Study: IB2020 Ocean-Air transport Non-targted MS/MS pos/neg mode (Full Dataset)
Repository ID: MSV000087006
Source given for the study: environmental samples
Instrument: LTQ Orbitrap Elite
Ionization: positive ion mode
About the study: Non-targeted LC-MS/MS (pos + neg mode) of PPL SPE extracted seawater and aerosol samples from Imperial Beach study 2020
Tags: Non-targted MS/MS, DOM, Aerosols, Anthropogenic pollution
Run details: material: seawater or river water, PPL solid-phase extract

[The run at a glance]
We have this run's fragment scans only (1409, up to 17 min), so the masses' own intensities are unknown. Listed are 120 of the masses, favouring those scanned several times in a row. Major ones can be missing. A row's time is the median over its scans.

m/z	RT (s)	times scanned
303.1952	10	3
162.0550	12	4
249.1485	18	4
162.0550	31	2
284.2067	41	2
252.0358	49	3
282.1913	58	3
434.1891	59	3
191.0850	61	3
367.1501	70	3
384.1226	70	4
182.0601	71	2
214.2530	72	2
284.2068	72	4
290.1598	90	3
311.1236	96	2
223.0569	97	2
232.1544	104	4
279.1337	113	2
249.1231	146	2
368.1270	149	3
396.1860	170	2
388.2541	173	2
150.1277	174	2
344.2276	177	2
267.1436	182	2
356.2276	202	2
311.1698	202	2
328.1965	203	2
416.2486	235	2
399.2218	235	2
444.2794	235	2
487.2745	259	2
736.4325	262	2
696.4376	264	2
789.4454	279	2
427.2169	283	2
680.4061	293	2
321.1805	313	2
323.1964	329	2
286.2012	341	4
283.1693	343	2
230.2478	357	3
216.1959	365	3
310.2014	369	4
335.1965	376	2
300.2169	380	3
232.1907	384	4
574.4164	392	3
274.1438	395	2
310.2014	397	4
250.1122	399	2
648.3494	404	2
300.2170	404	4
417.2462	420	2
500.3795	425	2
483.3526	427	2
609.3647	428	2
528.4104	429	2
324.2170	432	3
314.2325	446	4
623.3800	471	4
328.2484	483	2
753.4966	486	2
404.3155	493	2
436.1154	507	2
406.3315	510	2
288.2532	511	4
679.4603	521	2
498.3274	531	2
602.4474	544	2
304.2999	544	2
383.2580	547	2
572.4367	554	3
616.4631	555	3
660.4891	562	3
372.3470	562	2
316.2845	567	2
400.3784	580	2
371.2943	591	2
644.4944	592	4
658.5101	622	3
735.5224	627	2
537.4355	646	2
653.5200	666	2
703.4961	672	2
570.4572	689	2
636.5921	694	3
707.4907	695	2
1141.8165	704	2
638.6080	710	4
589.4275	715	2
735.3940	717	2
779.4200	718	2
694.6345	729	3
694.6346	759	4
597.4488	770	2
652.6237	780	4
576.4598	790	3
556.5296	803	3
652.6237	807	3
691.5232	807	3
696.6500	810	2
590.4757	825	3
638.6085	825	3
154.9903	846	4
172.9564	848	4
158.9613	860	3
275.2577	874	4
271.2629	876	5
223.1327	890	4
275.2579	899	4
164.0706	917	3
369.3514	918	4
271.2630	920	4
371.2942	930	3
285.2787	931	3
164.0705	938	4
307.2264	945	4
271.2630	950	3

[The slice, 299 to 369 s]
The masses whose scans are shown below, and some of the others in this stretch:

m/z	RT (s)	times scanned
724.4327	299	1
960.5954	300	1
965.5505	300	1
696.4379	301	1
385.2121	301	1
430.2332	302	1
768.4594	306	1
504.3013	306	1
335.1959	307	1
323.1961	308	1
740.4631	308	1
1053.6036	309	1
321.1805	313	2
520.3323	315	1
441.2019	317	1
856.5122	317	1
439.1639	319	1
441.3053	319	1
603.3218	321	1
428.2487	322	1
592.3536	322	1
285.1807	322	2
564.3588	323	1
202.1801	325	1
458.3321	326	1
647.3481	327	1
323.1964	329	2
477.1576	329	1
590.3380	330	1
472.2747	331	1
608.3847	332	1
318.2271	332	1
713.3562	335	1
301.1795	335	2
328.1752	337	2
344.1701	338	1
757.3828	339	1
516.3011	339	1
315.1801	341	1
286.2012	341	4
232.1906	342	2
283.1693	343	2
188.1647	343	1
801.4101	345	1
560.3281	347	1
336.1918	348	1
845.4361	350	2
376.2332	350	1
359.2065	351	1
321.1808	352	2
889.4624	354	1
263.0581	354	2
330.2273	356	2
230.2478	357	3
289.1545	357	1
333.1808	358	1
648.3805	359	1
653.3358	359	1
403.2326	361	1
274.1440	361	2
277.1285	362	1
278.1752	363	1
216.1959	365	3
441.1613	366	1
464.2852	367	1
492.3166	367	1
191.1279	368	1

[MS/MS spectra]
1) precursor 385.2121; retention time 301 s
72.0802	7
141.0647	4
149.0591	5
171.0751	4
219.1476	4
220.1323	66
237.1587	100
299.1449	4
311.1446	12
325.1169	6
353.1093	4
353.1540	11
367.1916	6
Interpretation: Ion formula C22H29N2O4+; adduct and structure open.
Assigned peaks:
  237.1587 = C13H21N2O2+
  220.1323 = C13H18NO2+
  219.1476 = C13H19N2O+
  149.0591 = C9H9O2+
  141.0647 = C6H9N2O2+
  72.0802 = C4H10N+

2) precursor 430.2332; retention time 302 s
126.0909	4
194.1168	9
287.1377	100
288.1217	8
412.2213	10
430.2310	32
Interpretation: Ion formula C23H32N3O5+; adduct and structure open.
Assigned peaks:
  430.2310 = C23H32N3O5+ (precursor)
  412.2213 = C23H30N3O4+
  288.1217 = C16H18NO4+
  287.1377 = C16H19N2O3+
  194.1168 = C11H16NO2+

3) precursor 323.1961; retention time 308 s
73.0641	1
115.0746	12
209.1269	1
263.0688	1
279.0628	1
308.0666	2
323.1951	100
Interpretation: Likely formula C17H26N2O4 ([M+H]+, ion C17H27N2O4+).
Assigned peaks:
  323.1951 = C17H27N2O4+ (precursor)
  209.1269 = C11H17N2O2+
  115.0746 = C6H11O2+
  73.0641 = C4H9O+

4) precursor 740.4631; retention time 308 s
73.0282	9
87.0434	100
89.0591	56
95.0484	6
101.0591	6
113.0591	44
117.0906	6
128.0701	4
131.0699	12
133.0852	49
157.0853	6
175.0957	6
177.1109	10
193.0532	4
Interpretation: [M+NH4]+ of C32H66O17; best candidate, uncertain: HO-PEG16-OH, OCCOCCOCCOCCOCCOCCOCCOCCOCCOCCOCCOCCOCCOCCOCCOCCO.
Candidates for C32H66O17 [M+NH4]+, with the chance of each:
  HO-PEG16-OH, OCCOCCOCCOCCOCCOCCOCCOCCOCCOCCOCCOCCOCCOCCOCCOCCO, p=0.59
  CCOC(O)COCCOCCOCCOCCOCCOCCOCCOCCOCCOCCOCCOCCOCCOCCO, p=0.05
  something else, p=0.36
Assigned peaks:
  177.1109 = C8H17O4+
  175.0957 = C8H15O4+
  157.0853 = C8H13O3+
  133.0852 = C6H13O3+
  131.0699 = C6H11O3+
  117.0906 = C6H13O2+
  113.0591 = C6H9O2+
  101.0591 = C5H9O2+
  95.0484 = C6H7O+
  89.0591 = C4H9O2+
  87.0434 = C4H7O2+
  73.0282 = C3H5O2+

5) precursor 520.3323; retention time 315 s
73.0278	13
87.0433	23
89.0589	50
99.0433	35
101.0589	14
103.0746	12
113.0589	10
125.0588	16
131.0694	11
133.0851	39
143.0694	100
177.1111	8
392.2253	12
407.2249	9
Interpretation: Likely formula C22H46O12 ([M+NH4]+, ion C22H50NO12+).
Candidates for C22H46O12 [M+NH4]+, with the chance of each:
  undecaethylene glycol, OCCOCCOCCOCCOCCOCCOCCOCCOCCOCCOCCO, p=0.10
  something else, p=0.90
Assigned peaks:
  407.2249 = C19H35O9+
  177.1111 = C8H17O4+
  143.0694 = C7H11O3+
  133.0851 = C6H13O3+
  131.0694 = C6H11O3+
  125.0588 = C7H9O2+
  113.0589 = C6H9O2+
  103.0746 = C5H11O2+
  101.0589 = C5H9O2+
  99.0433 = C5H7O2+
  89.0589 = C4H9O2+
  87.0433 = C4H7O2+
  73.0278 = C3H5O2+

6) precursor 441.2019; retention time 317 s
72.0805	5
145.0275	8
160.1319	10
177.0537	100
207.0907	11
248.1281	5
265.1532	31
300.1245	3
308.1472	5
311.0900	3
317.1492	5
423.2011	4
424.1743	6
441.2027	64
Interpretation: Small ions: 160.1319 C8H18NO2+. Formula candidates: C22H31ClN4NaO2+, score 0.08. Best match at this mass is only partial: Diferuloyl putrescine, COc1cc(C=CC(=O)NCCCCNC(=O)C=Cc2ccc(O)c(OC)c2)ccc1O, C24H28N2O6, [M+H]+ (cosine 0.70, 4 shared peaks). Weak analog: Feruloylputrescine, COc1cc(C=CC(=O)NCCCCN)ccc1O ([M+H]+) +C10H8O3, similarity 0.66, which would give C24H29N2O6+.

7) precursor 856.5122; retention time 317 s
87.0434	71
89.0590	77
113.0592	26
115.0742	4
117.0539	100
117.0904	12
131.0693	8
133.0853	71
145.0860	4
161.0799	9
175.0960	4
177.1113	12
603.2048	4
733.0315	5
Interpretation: [M+NH4]+ of C37H74O20; best candidate, uncertain: COC(=O)COCCOCCOCCOCCOCCOCCOCCOCCOCCOCCOCCOCCOCCOCCOCCOCCOCCO.
Candidates for C37H74O20 [M+NH4]+, with the chance of each:
  COC(=O)COCCOCCOCCOCCOCCOCCOCCOCCOCCOCCOCCOCCOCCOCCOCCOCCOCCO, p=0.50
  O=C(O)CCOCCOCCOCCOCCOCCOCCOCCOCCOCCOCCOCCOCCOCCOCCOCCOCCOCCO, p=0.07
  something else, p=0.43
Assigned peaks:
  177.1113 = C8H17O4+
  175.0960 = C8H15O4+
  161.0799 = C7H13O4+
  133.0853 = C6H13O3+
  131.0693 = C6H11O3+
  117.0904 = C6H13O2+
  117.0539 = C5H9O3+
  113.0592 = C6H9O2+
  89.0590 = C4H9O2+
  87.0434 = C4H7O2+

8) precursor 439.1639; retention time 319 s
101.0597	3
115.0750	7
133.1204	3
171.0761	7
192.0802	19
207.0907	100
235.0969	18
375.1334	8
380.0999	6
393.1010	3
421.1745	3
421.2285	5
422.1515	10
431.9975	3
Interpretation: Likely formula C22H23ClN6O2 ([M+H]+, ion C22H24ClN6O2+).
Candidates for C22H23ClN6O2 [M+H]+, with the chance of each:
  CCCC(O)c1nc(Cl)c(CO)n1Cc1ccc(-c2ccccc2-c2nn[nH]n2)cc1, p=0.18
  CC(O)CCc1nc(Cl)c(CO)n1Cc1ccc(-c2ccccc2-c2nn[nH]n2)cc1, p=0.13
  CCCCc1nc(Cl)c(C(O)O)n1Cc1ccc(-c2ccccc2-c2nn[nH]n2)cc1, p=0.06
  something else, p=0.63
Assigned peaks:
  235.0969 = C14H11N4+
  207.0907 = C14H11N2+
  192.0802 = C14H10N+
  115.0750 = C6H11O2+

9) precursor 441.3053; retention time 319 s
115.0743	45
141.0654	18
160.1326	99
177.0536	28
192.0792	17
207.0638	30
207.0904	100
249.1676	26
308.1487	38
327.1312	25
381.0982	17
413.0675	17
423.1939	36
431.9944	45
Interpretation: Ion formula C21H45O9+; adduct and structure open. This scan alone may not settle the call.

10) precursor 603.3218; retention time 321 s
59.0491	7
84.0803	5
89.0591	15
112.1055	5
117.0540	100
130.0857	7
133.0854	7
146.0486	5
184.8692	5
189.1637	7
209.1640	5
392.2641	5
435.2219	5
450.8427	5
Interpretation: [M+H]+ of C26H50O15; best candidate, uncertain: O=C(O)CCOCCOCCOCCOCCOCCOCCOCCOCCOCCOCCOCCC(=O)O.
Candidates for C26H50O15 [M+H]+, with the chance of each:
  O=C(O)CCOCCOCCOCCOCCOCCOCCOCCOCCOCCOCCOCCC(=O)O, p=0.55
  something else, p=0.45
Assigned peaks:
  189.1637 = C14H21+
  133.0854 = C6H13O3+
  117.0540 = C5H9O3+
  89.0591 = C4H9O2+
  59.0491 = C3H7O+

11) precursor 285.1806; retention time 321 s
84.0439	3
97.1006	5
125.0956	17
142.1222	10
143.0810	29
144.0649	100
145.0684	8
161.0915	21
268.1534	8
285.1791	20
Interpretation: Likely formula C14H24N2O4 ([M+H]+, ion C14H25N2O4+).
Candidates, with the chance of each:
  CCCCCC=CC(=O)NC(CCC(N)=O)C(=O)OC as [M+H]+ (in silico), p=0.15
  CCCCCC(O)CC(=O)NC(CCC(N)=O)C(=O)OC as [M+H-H2O]+ (in silico), p=0.05
  something else, p=0.80
Assigned peaks:
  285.1791 = C14H25N2O4+ (precursor)
  268.1534 = C14H22NO4+
  161.0915 = C6H13N2O3+
  144.0649 = C6H10NO3+
  143.0810 = C6H11N2O2+
  142.1222 = C8H16NO+
  125.0956 = C8H13O+
  97.1006 = C7H13+

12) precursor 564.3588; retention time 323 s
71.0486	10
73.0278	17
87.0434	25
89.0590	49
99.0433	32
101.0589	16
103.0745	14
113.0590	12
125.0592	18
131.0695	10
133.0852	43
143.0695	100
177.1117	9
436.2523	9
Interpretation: Likely formula C24H50O13 ([M+NH4]+, ion C24H54NO13+).
Candidates for C24H50O13 [M+NH4]+, with the chance of each:
  dodecaethylene glycol, OCCOCCOCCOCCOCCOCCOCCOCCOCCOCCOCCOCCO, p=0.20
  something else, p=0.80
Assigned peaks:
  177.1117 = C8H17O4+
  143.0695 = C7H11O3+
  133.0852 = C6H13O3+
  131.0695 = C6H11O3+
  125.0592 = C7H9O2+
  113.0590 = C6H9O2+
  103.0745 = C5H11O2+
  101.0589 = C5H9O2+
  99.0433 = C5H7O2+
  89.0590 = C4H9O2+
  87.0434 = C4H7O2+
  73.0278 = C3H5O2+
  71.0486 = C4H7O+

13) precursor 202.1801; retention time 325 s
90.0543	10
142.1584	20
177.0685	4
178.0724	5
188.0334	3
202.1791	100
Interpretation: Likely formula C11H23NO2 ([M+H]+, ion C11H24NO2+). Class: Carboxylic acids and derivatives.
Candidates for C11H23NO2 [M+H]+, with the chance of each:
  3-(octylamino)propanoic acid, CCCCCCCCNCCC(=O)O, p=0.14
  2-methoxy-N-octylacetamide, CCCCCCCCNC(=O)COC, p=0.04
  something else, p=0.82
Assigned peaks:
  202.1791 = C11H24NO2+ (precursor)
  142.1584 = C9H20N+
  90.0543 = C3H8NO2+

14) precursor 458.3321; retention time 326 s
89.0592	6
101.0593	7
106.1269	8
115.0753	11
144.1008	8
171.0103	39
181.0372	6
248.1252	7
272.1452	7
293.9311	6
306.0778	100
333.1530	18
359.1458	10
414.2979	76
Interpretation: Best ion formula, uncertain: C21H48NO9+. This scan alone may not settle the call.

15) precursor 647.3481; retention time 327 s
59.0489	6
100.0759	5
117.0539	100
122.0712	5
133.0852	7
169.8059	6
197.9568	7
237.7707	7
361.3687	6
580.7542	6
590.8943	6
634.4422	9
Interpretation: Likely formula C28H54O16 ([M+H]+, ion C28H55O16+).
Candidates for C28H54O16 [M+H]+, with the chance of each:
  O=C(O)CCOCCOCCOCCOCCOCCOCCOCCOCCOCCOCCOCCOCCC(=O)O, p=0.44
  COC(=O)COCCOCCOCCOCCOCCOCCOCCOCCOCCOCCOCCOCCC(=O)O, p=0.05
  something else, p=0.51
Assigned peaks:
  133.0852 = C6H13O3+
  117.0539 = C5H9O3+
  59.0489 = C3H7O+

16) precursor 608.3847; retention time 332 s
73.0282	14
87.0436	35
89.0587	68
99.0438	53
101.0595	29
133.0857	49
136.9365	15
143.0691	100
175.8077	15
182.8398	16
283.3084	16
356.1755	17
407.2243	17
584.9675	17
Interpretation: Likely formula C26H54O14 ([M+NH4]+, ion C26H58NO14+).
Candidates for C26H54O14 [M+NH4]+, with the chance of each:
  HO-PEG13-OH, OCCOCCOCCOCCOCCOCCOCCOCCOCCOCCOCCOCCOCCO, p=0.16
  something else, p=0.84
Assigned peaks:
  143.0691 = C7H11O3+
  133.0857 = C6H13O3+
  101.0595 = C5H9O2+
  99.0438 = C5H7O2+
  89.0587 = C4H9O2+
  87.0436 = C4H7O2+
  73.0282 = C3H5O2+

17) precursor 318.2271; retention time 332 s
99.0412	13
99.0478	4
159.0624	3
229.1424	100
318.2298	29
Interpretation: Ion formula C16H32NO5+; adduct and structure open. This scan alone may not settle the call.
Assigned peaks:
  229.1424 = C12H21O4+

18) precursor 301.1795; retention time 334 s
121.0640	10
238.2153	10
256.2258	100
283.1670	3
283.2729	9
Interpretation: Ion formula C19H25O3+; adduct and structure open. This scan alone may not settle the call.

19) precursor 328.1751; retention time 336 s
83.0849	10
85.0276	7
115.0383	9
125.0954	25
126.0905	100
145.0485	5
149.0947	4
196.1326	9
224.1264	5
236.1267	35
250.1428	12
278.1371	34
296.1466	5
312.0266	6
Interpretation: Best ion formula, uncertain: C16H26NO6+.
Assigned peaks:
  296.1466 = C15H22NO5+
  278.1371 = C15H20NO4+
  250.1428 = C14H20NO3+
  236.1267 = C13H18NO3+
  224.1264 = C12H18NO3+
  196.1326 = C11H18NO2+
  149.0947 = C10H13O+
  145.0485 = C6H9O4+
  126.0905 = C7H12NO+
  125.0954 = C8H13O+
  115.0383 = C5H7O3+
  85.0276 = C4H5O2+
  83.0849 = C6H11+

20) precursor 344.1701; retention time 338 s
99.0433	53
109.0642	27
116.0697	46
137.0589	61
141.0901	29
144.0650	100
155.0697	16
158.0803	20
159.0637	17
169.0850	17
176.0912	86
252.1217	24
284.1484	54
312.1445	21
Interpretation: Neutral losses: C2H4O2 to 284.1484, C8H13NO5 to 141.0901. Formula candidates: C16H26NO7+, score 0.83. Under C16H26NO7+: fragment formulas: 284.1484 C14H22NO5+, 252.1217 C13H18NO4+, 176.0912 C7H14NO4+, 169.0850 C9H13O3+, 159.0637 C7H11O4+, 158.0803 C7H12NO3+, 155.0697 C8H11O3+, 141.0901 C8H13O2+, 137.0589 C8H9O2+, 109.0642 C7H9O+, 99.0433 C5H7O2+.

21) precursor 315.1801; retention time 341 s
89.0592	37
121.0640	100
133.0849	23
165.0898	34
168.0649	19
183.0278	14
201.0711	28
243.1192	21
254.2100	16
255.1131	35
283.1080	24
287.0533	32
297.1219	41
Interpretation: Small ions: 133.0849 C6H13O3+, 121.0640 C8H9O+, 89.0592 C4H9O2+.

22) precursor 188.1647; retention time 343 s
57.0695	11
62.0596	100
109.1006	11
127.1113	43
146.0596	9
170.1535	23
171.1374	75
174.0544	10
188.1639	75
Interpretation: [M+H]+ of C10H21NO2; best candidate, uncertain: NAE 8:0, CCCCCCCC(=O)NCCO.
Candidates for C10H21NO2 [M+H]+, with the chance of each:
  NAE 8:0, CCCCCCCC(=O)NCCO, p=0.53
  2-aminoethyl octanoate, CCCCCCCC(=O)OCCN (in silico), p=0.03
  something else, p=0.44
Assigned peaks:
  188.1639 = C10H22NO2+ (precursor)
  171.1374 = C10H19O2+
  170.1535 = C10H20NO+
  127.1113 = C8H15O+
  109.1006 = C8H13+
  62.0596 = C2H8NO+
  57.0695 = C4H9+

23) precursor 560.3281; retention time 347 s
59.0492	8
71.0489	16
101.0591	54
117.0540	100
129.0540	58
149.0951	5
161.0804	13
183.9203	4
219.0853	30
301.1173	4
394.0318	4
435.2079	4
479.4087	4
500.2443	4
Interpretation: Likely formula C24H46O13 ([M+NH4]+, ion C24H50NO13+). This scan alone may not settle the call.
Candidates for C24H46O13 [M+NH4]+, with the chance of each:
  CCOC(=O)CCOCCOCCOCCOCCOCCOCCOCCOCCOCC(=O)OC, p=0.09
  COC(=O)CCCOCCOCCOCCOCCOCCOCCOCCOCCOCC(=O)OC (in silico), p=0.04
  COC(=O)COCCOCCOCCOCCOCCOCCOCCOCCOCCOCC(C)=O (in silico), p=0.03
  something else, p=0.84
Assigned peaks:
  219.0853 = C9H15O6+
  161.0804 = C7H13O4+
  149.0951 = C10H13O+
  129.0540 = C6H9O3+
  117.0540 = C5H9O3+
  101.0591 = C5H9O2+
  71.0489 = C4H7O+
  59.0492 = C3H7O+

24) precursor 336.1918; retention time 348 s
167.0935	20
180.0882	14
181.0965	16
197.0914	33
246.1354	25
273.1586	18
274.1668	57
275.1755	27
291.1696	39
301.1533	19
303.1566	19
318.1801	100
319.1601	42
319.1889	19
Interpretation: Likely formula C17H25N3O4 ([M+H]+, ion C17H26N3O4+).
Assigned peaks:
  318.1801 = C17H24N3O3+
  303.1566 = C16H21N3O3+•
  301.1533 = C17H21N2O3+
  291.1696 = C16H23N2O3+
  274.1668 = C16H22N2O2+•
  273.1586 = C16H21N2O2+
  246.1354 = C14H18N2O2+•
  197.0914 = C9H13N2O3+
  181.0965 = C9H13N2O2+
  180.0882 = C9H12N2O2+•
  167.0935 = C9H13NO2+•

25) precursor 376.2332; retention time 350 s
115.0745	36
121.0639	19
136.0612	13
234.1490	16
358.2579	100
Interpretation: Ion formula C18H34NO7+; adduct and structure open. This scan alone may not settle the call.

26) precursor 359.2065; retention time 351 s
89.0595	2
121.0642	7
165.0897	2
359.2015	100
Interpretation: [M+H]+ of C18H30O7; best candidate, uncertain: OCCOCCOCCOCCOCCOCCOc1ccccc1.
Candidates for C18H30O7 [M+H]+, with the chance of each:
  OCCOCCOCCOCCOCCOCCOc1ccccc1, p=0.67
  something else, p=0.33
Assigned peaks:
  359.2015 = C18H31O7+ (precursor)
  165.0897 = C10H13O2+
  121.0642 = C8H9O+
  89.0595 = C4H9O2+

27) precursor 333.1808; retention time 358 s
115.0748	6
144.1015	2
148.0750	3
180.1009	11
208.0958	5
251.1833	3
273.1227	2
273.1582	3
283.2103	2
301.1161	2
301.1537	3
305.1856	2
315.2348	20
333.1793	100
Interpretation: Likely formula C18H24N2O4 ([M+H]+, ion C18H25N2O4+). This scan alone may not settle the call.
Assigned peaks:
  333.1793 = C18H25N2O4+ (precursor)
  301.1537 = C17H21N2O3+
  273.1582 = C16H21N2O2+
  273.1227 = C15H17N2O3+
  208.0958 = C11H14NO3+
  180.1009 = C10H14NO2+
  148.0750 = C9H10NO+
  144.1015 = C7H14NO2+
  115.0748 = C6H11O2+

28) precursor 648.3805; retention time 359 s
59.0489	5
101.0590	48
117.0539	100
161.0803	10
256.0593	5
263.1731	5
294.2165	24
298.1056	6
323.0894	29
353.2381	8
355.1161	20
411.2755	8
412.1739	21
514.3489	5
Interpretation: Likely formula C28H54O15 ([M+NH4]+, ion C28H58NO15+). Class: Carboxylic acids and derivatives. This scan alone may not settle the call.
Candidates for C28H54O15 [M+NH4]+, with the chance of each:
  CCOC(=O)CCOCCOCCOCCOCCOCCOCCOCCOCCOCCOCCOCC(=O)OC, p=0.12
  CCC(=O)OCCOCCOCCOCCOCCOCCOCCOCCOCCOCCOCCOCC(=O)OC (in silico), p=0.05
  COC(=O)CCOCCOCCOCCOCCOCCOCCOCCOCCOCCOCCOCCOC(C)=O, p=0.03
  something else, p=0.80
Assigned peaks:
  355.1161 = C20H19O6+
  323.0894 = C19H15O5+
  298.1056 = C17H16NO4+
  294.2165 = C18H30O3+•
  256.0593 = C14H10NO4+
  161.0803 = C7H13O4+
  117.0539 = C5H9O3+
  101.0590 = C5H9O2+
  59.0489 = C3H7O+

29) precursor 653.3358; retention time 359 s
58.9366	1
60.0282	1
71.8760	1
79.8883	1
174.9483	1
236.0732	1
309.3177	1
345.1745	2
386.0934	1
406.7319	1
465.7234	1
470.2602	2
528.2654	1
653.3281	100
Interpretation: Comes out with scan 28, and the two masses fit one molecule, C28H54O15, as [M+NH4]+ there and [M+Na]+ here. So this ion is probably C28H54NaO15+.

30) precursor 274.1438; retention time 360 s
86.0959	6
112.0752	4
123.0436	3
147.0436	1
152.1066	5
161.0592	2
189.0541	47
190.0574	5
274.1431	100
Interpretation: [M+H]+ of C16H19NO3; best candidate, uncertain: O=C(C=CC=Cc1ccc(O)c(O)c1)N1CCCCC1.
Candidates for C16H19NO3 [M+H]+, with the chance of each:
  O=C(C=CC=Cc1ccc(O)c(O)c1)N1CCCCC1, p=0.66
  something else, p=0.34
Assigned peaks:
  274.1431 = C16H20NO3+ (precursor)
  189.0541 = C11H9O3+
  161.0592 = C10H9O2+
  152.1066 = C9H14NO+
  123.0436 = C7H7O2+
  112.0752 = C6H10NO+
  86.0959 = C5H12N+

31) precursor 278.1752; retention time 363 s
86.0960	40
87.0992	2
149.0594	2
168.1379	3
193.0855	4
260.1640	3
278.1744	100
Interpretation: Likely O=C(CCCCc1ccc(O)c(O)c1)N1CCCCC1 (C16H23NO3, [M+H]+).
Candidates for C16H23NO3 [M+H]+, with the chance of each:
  O=C(CCCCc1ccc(O)c(O)c1)N1CCCCC1, p=0.80
  something else, p=0.20
Assigned peaks:
  278.1744 = C16H24NO3+ (precursor)
  260.1640 = C16H22NO2+
  193.0855 = C11H13O3+ from *C(=O)CCCCc1ccc(O)c(O)c1
  168.1379 = C10H18NO+ from *CCCCC(=O)N1CCCCC1
  149.0594 = C9H9O2+
  86.0960 = C5H12N+ from *N1CCCCC1

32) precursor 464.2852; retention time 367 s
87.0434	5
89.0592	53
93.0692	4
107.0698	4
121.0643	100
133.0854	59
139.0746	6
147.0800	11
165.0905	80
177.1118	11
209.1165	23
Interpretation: [M+NH4]+ of C22H38O9; best candidate, uncertain: OCCOCCOCCOCCOCCOCCOCCOCCOc1ccccc1.
Candidates for C22H38O9 [M+NH4]+, with the chance of each:
  OCCOCCOCCOCCOCCOCCOCCOCCOc1ccccc1, p=0.67
  something else, p=0.33
Assigned peaks:
  209.1165 = C12H17O3+
  177.1118 = C8H17O4+
  165.0905 = C10H13O2+
  147.0800 = C10H11O+
  139.0746 = C8H11O2+
  133.0854 = C6H13O3+
  121.0643 = C8H9O+
  107.0698 = C4H11O3+
  93.0692 = C7H9+
  89.0592 = C4H9O2+
  87.0434 = C4H7O2+

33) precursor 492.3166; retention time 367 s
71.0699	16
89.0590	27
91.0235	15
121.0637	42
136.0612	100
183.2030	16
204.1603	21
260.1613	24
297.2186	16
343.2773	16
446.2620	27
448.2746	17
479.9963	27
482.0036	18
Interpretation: Small ions: 136.0612 C5H6N5+, 121.0637 C8H9O+, 89.0590 C4H9O2+.

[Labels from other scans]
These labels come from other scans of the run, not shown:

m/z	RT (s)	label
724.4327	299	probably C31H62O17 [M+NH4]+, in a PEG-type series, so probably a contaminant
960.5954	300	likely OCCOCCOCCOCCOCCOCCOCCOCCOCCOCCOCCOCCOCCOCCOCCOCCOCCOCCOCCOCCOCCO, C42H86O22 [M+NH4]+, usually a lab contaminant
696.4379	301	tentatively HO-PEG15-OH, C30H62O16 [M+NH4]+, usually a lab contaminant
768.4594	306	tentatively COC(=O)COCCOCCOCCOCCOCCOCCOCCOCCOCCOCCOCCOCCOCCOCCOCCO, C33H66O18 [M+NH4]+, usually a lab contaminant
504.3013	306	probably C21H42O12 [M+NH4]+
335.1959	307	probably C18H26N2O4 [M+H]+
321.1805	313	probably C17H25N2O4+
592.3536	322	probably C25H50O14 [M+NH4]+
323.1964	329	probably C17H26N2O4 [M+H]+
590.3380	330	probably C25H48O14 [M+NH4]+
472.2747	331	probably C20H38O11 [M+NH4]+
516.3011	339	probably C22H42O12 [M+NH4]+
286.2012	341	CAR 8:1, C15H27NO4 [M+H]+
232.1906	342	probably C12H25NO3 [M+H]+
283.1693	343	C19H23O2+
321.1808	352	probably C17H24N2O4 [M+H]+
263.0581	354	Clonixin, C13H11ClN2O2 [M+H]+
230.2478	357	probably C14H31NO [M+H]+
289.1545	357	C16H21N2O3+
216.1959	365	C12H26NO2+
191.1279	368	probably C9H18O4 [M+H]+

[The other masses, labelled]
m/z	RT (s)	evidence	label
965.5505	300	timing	probably [M+Na]+ of the molecule that gives 960.5954 (C42H86O22), usually a lab contaminant
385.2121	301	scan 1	C22H29N2O4+
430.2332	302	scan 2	C23H32N3O5+
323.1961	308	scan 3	probably C17H26N2O4 [M+H]+
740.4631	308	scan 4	tentatively HO-PEG16-OH, C32H66O17 [M+NH4]+, usually a lab contaminant
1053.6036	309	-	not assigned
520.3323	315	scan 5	probably C22H46O12 [M+NH4]+
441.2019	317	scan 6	not assigned
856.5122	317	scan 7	tentatively COC(=O)COCCOCCOCCOCCOCCOCCOCCOCCOCCOCCOCCOCCOCCOCCOCCOCCOCCO, C37H74O20 [M+NH4]+, usually a lab contaminant
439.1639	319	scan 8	probably C22H23ClN6O2 [M+H]+
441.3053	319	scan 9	probably C21H45O9+
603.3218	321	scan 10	tentatively O=C(O)CCOCCOCCOCCOCCOCCOCCOCCOCCOCCOCCOCCC(=O)O, C26H50O15 [M+H]+, usually a lab contaminant
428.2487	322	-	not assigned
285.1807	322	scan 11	probably C14H24N2O4 [M+H]+
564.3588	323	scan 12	probably C24H50O13 [M+NH4]+
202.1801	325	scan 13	probably C11H23NO2 [M+H]+
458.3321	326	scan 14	tentatively C21H48NO9+
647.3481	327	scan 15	probably C28H54O16 [M+H]+
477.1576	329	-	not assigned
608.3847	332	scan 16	probably C26H54O14 [M+NH4]+
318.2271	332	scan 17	probably C16H32NO5+
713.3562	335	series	probably an ethoxylated polymer, one of a series with steps of C2H4O
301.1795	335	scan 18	probably C19H25O3+
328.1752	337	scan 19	tentatively C16H26NO6+
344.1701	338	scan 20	not assigned
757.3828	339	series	probably an ethoxylated polymer, one of a series with steps of C2H4O
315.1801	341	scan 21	not assigned
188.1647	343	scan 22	tentatively NAE 8:0, C10H21NO2 [M+H]+
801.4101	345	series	probably an ethoxylated polymer, one of a series with steps of C2H4O
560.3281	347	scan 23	probably C24H46O13 [M+NH4]+
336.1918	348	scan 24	probably C17H25N3O4 [M+H]+
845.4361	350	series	probably an ethoxylated polymer, one of a series with steps of C2H4O
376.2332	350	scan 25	probably C18H34NO7+
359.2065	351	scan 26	tentatively OCCOCCOCCOCCOCCOCCOc1ccccc1, C18H30O7 [M+H]+, usually a lab contaminant
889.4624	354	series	probably an ethoxylated polymer, one of a series with steps of C2H4O
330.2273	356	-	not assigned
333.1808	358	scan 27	probably C18H24N2O4 [M+H]+
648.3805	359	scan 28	probably C28H54O15 [M+NH4]+
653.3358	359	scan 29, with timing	probably [M+Na]+ of the molecule that gives 648.3805 (C28H54O15)
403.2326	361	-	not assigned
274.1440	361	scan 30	tentatively O=C(C=CC=Cc1ccc(O)c(O)c1)N1CCCCC1, C16H19NO3 [M+H]+
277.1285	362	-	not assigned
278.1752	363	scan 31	likely O=C(CCCCc1ccc(O)c(O)c1)N1CCCCC1, C16H23NO3 [M+H]+
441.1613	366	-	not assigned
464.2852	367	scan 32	tentatively OCCOCCOCCOCCOCCOCCOCCOCCOc1ccccc1, C22H38O9 [M+NH4]+, usually a lab contaminant
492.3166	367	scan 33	not assigned

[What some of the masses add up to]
- At 300 s, 2 masses probably come from one molecule, likely OCCOCCOCCOCCOCCOCCOCCOCCOCCOCCOCCOCCOCCOCCOCCOCCOCCOCCOCCOCCOCCO (C42H86O22), usually a lab contaminant: 960.5954 [M+NH4]+ and 965.5505 [M+Na]+.
- At 359 s, 2 masses probably come from one molecule, C28H54O15: 648.3805 [M+NH4]+ and 653.3358 [M+Na]+.